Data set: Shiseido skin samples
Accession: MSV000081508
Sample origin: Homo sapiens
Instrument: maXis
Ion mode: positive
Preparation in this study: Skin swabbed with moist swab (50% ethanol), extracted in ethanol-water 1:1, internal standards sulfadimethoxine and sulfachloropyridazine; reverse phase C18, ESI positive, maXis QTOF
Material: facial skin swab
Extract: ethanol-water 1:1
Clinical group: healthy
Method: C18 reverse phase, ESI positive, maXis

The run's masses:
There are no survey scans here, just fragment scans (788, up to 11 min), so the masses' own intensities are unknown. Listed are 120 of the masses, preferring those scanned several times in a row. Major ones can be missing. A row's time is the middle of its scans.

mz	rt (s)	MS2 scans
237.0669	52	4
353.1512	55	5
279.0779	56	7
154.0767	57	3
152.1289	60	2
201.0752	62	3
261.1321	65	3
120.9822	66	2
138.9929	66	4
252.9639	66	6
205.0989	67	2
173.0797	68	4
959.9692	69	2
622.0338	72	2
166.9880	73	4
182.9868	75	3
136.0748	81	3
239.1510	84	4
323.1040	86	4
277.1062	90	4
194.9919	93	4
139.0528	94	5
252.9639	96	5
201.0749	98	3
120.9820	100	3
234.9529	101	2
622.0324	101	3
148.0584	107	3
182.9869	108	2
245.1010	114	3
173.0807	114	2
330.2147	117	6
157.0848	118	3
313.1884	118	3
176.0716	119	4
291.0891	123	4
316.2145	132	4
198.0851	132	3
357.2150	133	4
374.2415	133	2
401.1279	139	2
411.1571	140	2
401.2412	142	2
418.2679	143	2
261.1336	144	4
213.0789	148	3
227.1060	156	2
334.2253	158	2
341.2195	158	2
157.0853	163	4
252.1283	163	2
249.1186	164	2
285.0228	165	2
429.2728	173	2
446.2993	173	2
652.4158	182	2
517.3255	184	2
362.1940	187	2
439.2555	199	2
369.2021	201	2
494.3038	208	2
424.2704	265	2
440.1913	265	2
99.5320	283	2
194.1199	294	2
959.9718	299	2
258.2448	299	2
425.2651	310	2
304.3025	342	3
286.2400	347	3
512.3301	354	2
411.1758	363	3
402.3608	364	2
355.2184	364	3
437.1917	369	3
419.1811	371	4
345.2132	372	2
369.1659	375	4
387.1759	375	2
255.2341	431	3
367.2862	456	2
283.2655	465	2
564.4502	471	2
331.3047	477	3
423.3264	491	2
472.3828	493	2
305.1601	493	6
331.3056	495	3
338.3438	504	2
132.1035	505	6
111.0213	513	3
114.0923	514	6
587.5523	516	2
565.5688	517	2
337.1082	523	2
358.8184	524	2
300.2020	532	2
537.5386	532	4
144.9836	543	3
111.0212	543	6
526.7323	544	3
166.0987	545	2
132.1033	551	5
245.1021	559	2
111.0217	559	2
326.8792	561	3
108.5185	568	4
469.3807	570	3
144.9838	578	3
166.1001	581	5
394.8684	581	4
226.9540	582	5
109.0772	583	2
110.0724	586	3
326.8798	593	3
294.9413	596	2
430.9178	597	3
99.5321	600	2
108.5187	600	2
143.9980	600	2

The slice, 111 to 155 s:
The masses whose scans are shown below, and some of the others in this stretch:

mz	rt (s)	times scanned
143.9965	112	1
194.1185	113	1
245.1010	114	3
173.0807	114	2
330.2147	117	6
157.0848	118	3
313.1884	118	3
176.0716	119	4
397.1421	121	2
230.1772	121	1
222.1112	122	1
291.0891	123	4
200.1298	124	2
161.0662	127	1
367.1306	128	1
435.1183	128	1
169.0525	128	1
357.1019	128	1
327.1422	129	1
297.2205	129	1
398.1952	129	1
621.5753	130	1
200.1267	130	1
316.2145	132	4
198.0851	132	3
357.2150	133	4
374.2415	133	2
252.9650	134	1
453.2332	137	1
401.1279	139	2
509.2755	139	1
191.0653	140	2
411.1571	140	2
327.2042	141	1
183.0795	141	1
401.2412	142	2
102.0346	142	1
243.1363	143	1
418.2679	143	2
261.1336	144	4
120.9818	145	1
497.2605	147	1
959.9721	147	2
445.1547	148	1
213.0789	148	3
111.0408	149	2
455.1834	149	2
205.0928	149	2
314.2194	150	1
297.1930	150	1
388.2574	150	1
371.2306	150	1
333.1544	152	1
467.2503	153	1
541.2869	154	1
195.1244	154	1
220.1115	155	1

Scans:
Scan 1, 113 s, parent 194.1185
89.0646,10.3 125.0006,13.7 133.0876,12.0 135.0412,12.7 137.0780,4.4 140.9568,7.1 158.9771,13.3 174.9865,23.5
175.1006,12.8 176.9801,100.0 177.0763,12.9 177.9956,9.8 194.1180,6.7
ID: Ion formula probably C11H16NO2+. This scan alone may not settle the call. Some main peaks are unassigned, so the spectrum may be mixed.

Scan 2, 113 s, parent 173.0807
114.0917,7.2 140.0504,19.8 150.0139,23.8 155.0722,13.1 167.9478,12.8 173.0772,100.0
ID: Ion formula probably C6H14NaO4+. This ion alone may not settle the call.

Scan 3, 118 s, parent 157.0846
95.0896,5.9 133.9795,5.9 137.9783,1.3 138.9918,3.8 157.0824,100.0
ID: Ion formula probably C6H14NaO3+. This scan alone may not settle the call.

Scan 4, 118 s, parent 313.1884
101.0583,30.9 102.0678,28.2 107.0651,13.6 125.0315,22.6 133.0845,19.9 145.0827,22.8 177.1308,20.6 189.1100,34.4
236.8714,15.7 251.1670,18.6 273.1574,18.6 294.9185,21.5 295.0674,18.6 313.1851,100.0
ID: Ion formula probably C13H29O8+. This scan alone may not settle the call.

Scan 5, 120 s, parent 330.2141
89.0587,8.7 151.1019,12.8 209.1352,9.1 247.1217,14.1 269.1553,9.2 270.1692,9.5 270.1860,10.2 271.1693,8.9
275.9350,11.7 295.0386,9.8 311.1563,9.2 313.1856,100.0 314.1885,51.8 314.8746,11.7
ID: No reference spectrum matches. Formula: undetermined. Mass differences fit NH3 to 313.1856. Fragments with one fitting formula: 89.0587 C4H9O2+.

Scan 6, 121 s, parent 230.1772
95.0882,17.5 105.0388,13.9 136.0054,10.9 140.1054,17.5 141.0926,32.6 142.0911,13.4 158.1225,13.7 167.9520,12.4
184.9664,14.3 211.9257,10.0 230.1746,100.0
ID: Ion formula C12H24NO3+; adduct and structure open. This scan alone may not settle the call.

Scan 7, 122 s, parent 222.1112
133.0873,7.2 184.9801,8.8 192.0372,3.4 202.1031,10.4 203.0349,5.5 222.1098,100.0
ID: Ion formula C10H17NNaO3+; adduct and structure open. This ion alone may not settle the call.

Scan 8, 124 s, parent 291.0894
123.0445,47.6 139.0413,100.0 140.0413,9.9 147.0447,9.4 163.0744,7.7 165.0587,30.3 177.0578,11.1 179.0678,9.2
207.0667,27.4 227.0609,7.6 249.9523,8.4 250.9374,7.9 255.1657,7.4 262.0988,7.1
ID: Ion formula C15H15O6+; adduct and structure open. This scan alone may not settle the call.

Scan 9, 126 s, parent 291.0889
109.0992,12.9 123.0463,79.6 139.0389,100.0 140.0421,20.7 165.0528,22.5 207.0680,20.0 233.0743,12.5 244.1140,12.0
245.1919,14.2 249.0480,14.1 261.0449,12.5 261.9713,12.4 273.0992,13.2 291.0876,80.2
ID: Likely formula C15H14O6 ([M+H]+, ion C15H15O6+). Some main peaks are unassigned, so the spectrum may be mixed.

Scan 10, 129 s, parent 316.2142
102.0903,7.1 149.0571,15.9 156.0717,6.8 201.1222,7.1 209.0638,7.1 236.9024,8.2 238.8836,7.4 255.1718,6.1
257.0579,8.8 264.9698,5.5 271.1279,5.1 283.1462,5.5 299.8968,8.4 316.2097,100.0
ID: Ion formula probably C16H30NO5+. This scan alone may not settle the call.

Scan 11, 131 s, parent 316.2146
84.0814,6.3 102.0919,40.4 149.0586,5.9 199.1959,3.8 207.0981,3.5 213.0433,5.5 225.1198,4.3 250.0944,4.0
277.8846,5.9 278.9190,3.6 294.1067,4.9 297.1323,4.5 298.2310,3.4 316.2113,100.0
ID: [M+H]+ of C16H29NO5; best candidate, uncertain: COC(=O)CCC(=O)OCCN1C(C)(C)CC(O)CC1(C)C. This scan alone may not settle the call. Confidence 0.56.
Peaks: 316.2113 = precursor; 149.0586 = C9H9O2+; 102.0919 = C5H12NO+; 84.0814 = C5H10N+
Chance of each structure for C16H29NO5 [M+H]+: COC(=O)CCC(=O)OCCN1C(C)(C)CC(O)CC1(C)C: 56%; none of these: 44%

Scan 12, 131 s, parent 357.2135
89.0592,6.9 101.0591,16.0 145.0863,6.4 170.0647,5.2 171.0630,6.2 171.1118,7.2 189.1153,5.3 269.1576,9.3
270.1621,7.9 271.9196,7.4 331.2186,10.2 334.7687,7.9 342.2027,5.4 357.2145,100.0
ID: Ion formula probably C15H33O9+. This scan alone may not settle the call.

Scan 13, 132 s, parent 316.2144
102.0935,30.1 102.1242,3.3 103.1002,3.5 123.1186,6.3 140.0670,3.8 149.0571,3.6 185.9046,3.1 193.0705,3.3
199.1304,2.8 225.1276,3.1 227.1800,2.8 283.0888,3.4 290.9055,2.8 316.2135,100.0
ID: Ion formula probably C16H30NO5+. This scan alone may not settle the call.

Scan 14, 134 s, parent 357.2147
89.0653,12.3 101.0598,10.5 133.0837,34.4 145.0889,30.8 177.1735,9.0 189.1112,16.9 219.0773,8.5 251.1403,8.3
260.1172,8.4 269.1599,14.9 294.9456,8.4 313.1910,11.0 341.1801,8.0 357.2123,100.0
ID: Ion formula probably C15H33O9+. This scan alone may not settle the call.

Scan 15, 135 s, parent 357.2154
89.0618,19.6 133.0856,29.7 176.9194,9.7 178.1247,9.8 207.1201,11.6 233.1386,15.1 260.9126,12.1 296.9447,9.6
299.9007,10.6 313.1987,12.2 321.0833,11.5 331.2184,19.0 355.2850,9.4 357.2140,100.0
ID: Ion formula probably C15H33O9+. This scan alone may not settle the call.

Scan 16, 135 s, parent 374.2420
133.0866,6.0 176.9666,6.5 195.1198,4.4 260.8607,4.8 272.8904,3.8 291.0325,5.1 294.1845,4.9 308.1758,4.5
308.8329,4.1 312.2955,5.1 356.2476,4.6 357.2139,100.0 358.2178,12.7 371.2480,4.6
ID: Ion formula probably C15H36NO9+. This scan alone may not settle the call. Confidence 0.71.
Peaks: 357.2139 = C15H33O9+ loss of NH3; 133.0866 = C6H13O3+
Chance of each structure for C15H32O9 [M+NH4]+: 1,3-bis[2-[2-(2-hydroxyethoxy)ethoxy]ethoxy]propan-2-ol, OCCOCCOCCOCC(O)COCCOCCOCCO: 9%; OCCOCCOCCOCCOCCOCCOCC(O)CO: 3%; none of these: 88%

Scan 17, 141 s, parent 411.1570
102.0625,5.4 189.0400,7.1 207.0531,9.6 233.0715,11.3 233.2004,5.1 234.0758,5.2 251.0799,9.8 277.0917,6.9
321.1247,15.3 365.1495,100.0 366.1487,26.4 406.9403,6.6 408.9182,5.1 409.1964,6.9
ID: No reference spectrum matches. Tentative formulas, best first: C19H27N2O6S+, score 0.15. Mass differences fit CH2O2 to 365.1495.

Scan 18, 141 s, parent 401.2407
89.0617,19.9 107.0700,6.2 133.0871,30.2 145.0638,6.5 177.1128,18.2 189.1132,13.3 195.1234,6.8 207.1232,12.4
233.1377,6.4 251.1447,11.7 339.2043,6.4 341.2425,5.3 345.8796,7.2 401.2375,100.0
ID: Ion formula probably C17H37O10+. Confidence 0.57.
Peaks: 401.2375 = precursor; 339.2043 = C15H31O8+ loss of C2H6O2; 207.1232 = C9H19O5+; 195.1234 = C8H19O5+; 189.1132 = C9H17O4+; 177.1128 = C8H17O4+; 145.0638 = C10H9O+; 133.0871 = C6H13O3+; 107.0700 = C4H11O3+; 89.0617 = C4H9O2+
Chance of each structure for C17H36O10 [M+H]+: OCCOCCOCCOCC(CO)(COCCO)COCCOCCO: 29%; COC(O)COCCOCCOCCOCCOCCOCCOCCO: 10%; OCCOCCOCC(COCCO)(COCCO)COCCOCCO: 8%; none of these: 53%

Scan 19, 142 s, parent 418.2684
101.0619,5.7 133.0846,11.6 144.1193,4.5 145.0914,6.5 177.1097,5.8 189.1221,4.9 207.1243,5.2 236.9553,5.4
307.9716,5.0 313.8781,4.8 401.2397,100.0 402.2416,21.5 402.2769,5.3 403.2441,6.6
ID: Ion formula probably C17H40NO10+. This scan alone may not settle the call. Confidence 0.78.
Peaks: 401.2397 = C17H37O10+ loss of NH3; 207.1243 = C9H19O5+; 133.0846 = C6H13O3+

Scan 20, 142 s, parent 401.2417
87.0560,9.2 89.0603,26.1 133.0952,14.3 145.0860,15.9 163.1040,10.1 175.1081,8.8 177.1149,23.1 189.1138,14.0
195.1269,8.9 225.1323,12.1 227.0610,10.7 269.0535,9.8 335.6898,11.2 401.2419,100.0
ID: Ion formula C17H37O10+; adduct and structure open. This scan alone may not settle the call.

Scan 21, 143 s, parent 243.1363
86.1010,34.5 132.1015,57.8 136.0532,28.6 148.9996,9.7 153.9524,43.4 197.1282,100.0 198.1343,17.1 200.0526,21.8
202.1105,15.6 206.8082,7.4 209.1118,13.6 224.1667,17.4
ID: Ion formula probably C11H19N2O4+. Confidence 0.55.
Peaks: 197.1282 = C10H17N2O2+ loss of CH2O2; 132.1015 = C6H14NO2+
Chance of each structure for C11H18N2O4 [M+H]+: Pyroglutamylleucine, CC(C)CC(NC(=O)C1CCC(=O)N1)C(=O)O: 38%; PyroglutamylIsoleucine, CCC(C)C(NC(=O)C1CCC(=O)N1)C(=O)O: 5%; none of these: 57%

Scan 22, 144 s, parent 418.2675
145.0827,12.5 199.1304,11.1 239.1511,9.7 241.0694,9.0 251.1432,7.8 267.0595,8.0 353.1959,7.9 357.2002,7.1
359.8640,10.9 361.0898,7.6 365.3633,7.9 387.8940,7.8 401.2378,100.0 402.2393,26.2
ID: Likely formula C17H36O10 ([M+NH4]+, ion C17H40NO10+). Confidence 0.78. Likely class: Glycerolipids. This scan alone may not settle the call.
Peaks: 401.2378 = C17H37O10+ loss of NH3; 239.1511 = C10H23O6+

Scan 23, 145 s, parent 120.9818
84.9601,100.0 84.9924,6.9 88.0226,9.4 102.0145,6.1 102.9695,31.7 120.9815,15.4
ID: Reads as inorganic or metal-containing ion. This scan alone may not settle the call. Confidence 0.76.

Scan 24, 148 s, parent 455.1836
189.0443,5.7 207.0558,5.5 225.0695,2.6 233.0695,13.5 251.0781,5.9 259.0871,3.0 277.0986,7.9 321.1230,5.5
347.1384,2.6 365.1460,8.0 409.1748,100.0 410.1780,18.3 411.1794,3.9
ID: Reads as metal adduct ion. Confidence 0.50.

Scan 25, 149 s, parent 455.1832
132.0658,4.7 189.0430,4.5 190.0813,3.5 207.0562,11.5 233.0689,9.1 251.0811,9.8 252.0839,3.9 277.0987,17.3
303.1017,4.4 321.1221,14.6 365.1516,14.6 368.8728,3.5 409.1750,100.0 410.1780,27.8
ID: Reads as metal adduct ion. Confidence 0.50.

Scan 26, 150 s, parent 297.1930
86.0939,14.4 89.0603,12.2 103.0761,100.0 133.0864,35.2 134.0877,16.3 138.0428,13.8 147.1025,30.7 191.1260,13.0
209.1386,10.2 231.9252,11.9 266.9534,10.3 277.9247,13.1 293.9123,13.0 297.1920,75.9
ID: Likely formula C13H28O7 ([M+H]+, ion C13H29O7+). Confidence 0.74.
Peaks: 297.1920 = precursor; 209.1386 = C9H21O5+ loss of C4H8O2; 191.1260 = C9H19O4+; 147.1025 = C7H15O3+; 133.0864 = C6H13O3+; 103.0761 = C5H11O2+; 89.0603 = C4H9O2+
Chance of each structure for C13H28O7 [M+H]+: hexaethylene glycol monomethyl ether, COCCOCCOCCOCCOCCOCCO: 46%; none of these: 54%

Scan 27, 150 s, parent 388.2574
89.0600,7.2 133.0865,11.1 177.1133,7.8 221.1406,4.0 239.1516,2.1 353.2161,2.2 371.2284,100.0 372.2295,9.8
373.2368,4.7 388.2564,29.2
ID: [M+NH4]+ of C16H34O9, probably Octaethylene glycol, OCCOCCOCCOCCOCCOCCOCCOCCO. Confidence 0.88. Likely class: Organooxygen compounds.
Peaks: 388.2564 = precursor; 371.2284 = C16H35O9+ loss of NH3; 177.1133 = C8H17O4+ (*CCOCCOCCOCCO); 133.0865 = C6H13O3+ (*CCOCCOCCO); 89.0600 = C4H9O2+ (*CCOCCO)
Chance of each structure for C16H34O9 [M+NH4]+: Octaethylene glycol, OCCOCCOCCOCCOCCOCCOCCOCCO: 88%; none of these: 12%

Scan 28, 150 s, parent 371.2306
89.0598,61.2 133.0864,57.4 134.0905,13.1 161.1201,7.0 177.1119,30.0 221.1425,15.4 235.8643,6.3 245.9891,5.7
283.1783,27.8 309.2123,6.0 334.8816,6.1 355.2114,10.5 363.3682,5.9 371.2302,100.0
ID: Appears at about the same time as scan 27, and the two masses fit one molecule, C16H34O9, as [M+NH4]+ there and [M+H]+ here. The ion is then C16H35O9+.
Peaks: 371.2302 = precursor; 283.1783 = C12H27O7+ loss of C4H8O2; 177.1119 = C8H17O4+; 133.0864 = C6H13O3+; 89.0598 = C4H9O2+

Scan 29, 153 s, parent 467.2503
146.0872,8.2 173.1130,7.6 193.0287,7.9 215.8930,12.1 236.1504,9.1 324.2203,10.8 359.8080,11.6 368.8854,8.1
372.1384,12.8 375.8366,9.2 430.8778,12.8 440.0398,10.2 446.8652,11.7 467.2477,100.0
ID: Ion formula probably C19H40NaO11+. This ion alone may not settle the call.

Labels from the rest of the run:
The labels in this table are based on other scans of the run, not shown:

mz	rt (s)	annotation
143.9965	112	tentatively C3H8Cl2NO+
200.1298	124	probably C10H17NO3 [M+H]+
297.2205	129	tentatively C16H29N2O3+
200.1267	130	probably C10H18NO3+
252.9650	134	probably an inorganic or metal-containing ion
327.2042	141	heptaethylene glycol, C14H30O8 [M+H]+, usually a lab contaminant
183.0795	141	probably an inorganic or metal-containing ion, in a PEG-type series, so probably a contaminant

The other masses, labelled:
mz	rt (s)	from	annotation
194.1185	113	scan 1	tentatively C11H16NO2+ (the spectrum may be mixed)
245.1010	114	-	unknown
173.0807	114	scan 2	tentatively C6H14NaO4+
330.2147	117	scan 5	unknown
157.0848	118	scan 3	tentatively C6H14NaO3+
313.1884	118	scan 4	tentatively C13H29O8+
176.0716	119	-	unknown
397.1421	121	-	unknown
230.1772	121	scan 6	probably C12H24NO3+
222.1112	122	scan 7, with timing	probably [M+Na]+ of the molecule that gives 200.1298 (C10H17NO3)
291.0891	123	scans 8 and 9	probably C15H14O6 [M+H]+ (the spectrum may be mixed)
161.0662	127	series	likely an ethoxylated polymer, one of a series 44.026 Da apart in neutral mass
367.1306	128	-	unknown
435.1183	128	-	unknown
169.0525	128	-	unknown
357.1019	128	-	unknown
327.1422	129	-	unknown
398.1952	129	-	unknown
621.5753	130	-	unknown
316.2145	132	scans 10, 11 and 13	tentatively COC(=O)CCC(=O)OCCN1C(C)(C)CC(O)CC1(C)C, C16H29NO5 [M+H]+, usually a lab contaminant
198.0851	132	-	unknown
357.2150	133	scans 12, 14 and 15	tentatively C15H33O9+
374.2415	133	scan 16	tentatively C15H36NO9+
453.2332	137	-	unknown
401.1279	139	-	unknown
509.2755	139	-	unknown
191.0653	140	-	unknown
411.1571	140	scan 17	unknown
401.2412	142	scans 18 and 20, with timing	probably [M+H]+ of the molecule that gives 418.2679 (C17H36O10)
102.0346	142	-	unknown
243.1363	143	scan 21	tentatively C11H19N2O4+
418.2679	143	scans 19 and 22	probably C17H36O10 [M+NH4]+
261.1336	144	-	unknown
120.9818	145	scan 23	probably an inorganic or metal-containing ion
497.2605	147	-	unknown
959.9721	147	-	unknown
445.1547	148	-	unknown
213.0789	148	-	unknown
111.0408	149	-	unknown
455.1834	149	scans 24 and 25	probably a metal adduct ion
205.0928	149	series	likely an ethoxylated polymer, one of a series 44.026 Da apart in neutral mass
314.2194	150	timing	probably [M+NH4]+ of the molecule that gives 297.1930 (C13H28O7)
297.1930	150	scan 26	probably C13H28O7 [M+H]+
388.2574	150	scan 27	likely Octaethylene glycol, C16H34O9 [M+NH4]+, usually a lab contaminant
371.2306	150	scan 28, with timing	probably [M+H]+ of the molecule that gives 388.2574 (likely Octaethylene glycol), usually a lab contaminant
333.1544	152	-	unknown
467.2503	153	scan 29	tentatively C19H40NaO11+
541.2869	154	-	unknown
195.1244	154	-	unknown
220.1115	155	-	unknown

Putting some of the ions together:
- At 124 s, 2 masses probably come from one molecule, C10H17NO3: 200.1298 [M+H]+ and 222.1112 [M+Na]+.
- At 143 s, 2 masses probably come from one molecule, C17H36O10: 418.2679 [M+NH4]+ and 401.2412 [M+H]+.
- At 150 s, 2 masses probably come from one molecule, C13H28O7: 297.1930 [M+H]+ and 314.2194 [M+NH4]+.
- At 150 s, 2 masses probably come from one molecule, likely Octaethylene glycol (C16H34O9), usually a lab contaminant: 388.2574 [M+NH4]+ and 371.2306 [M+H]+.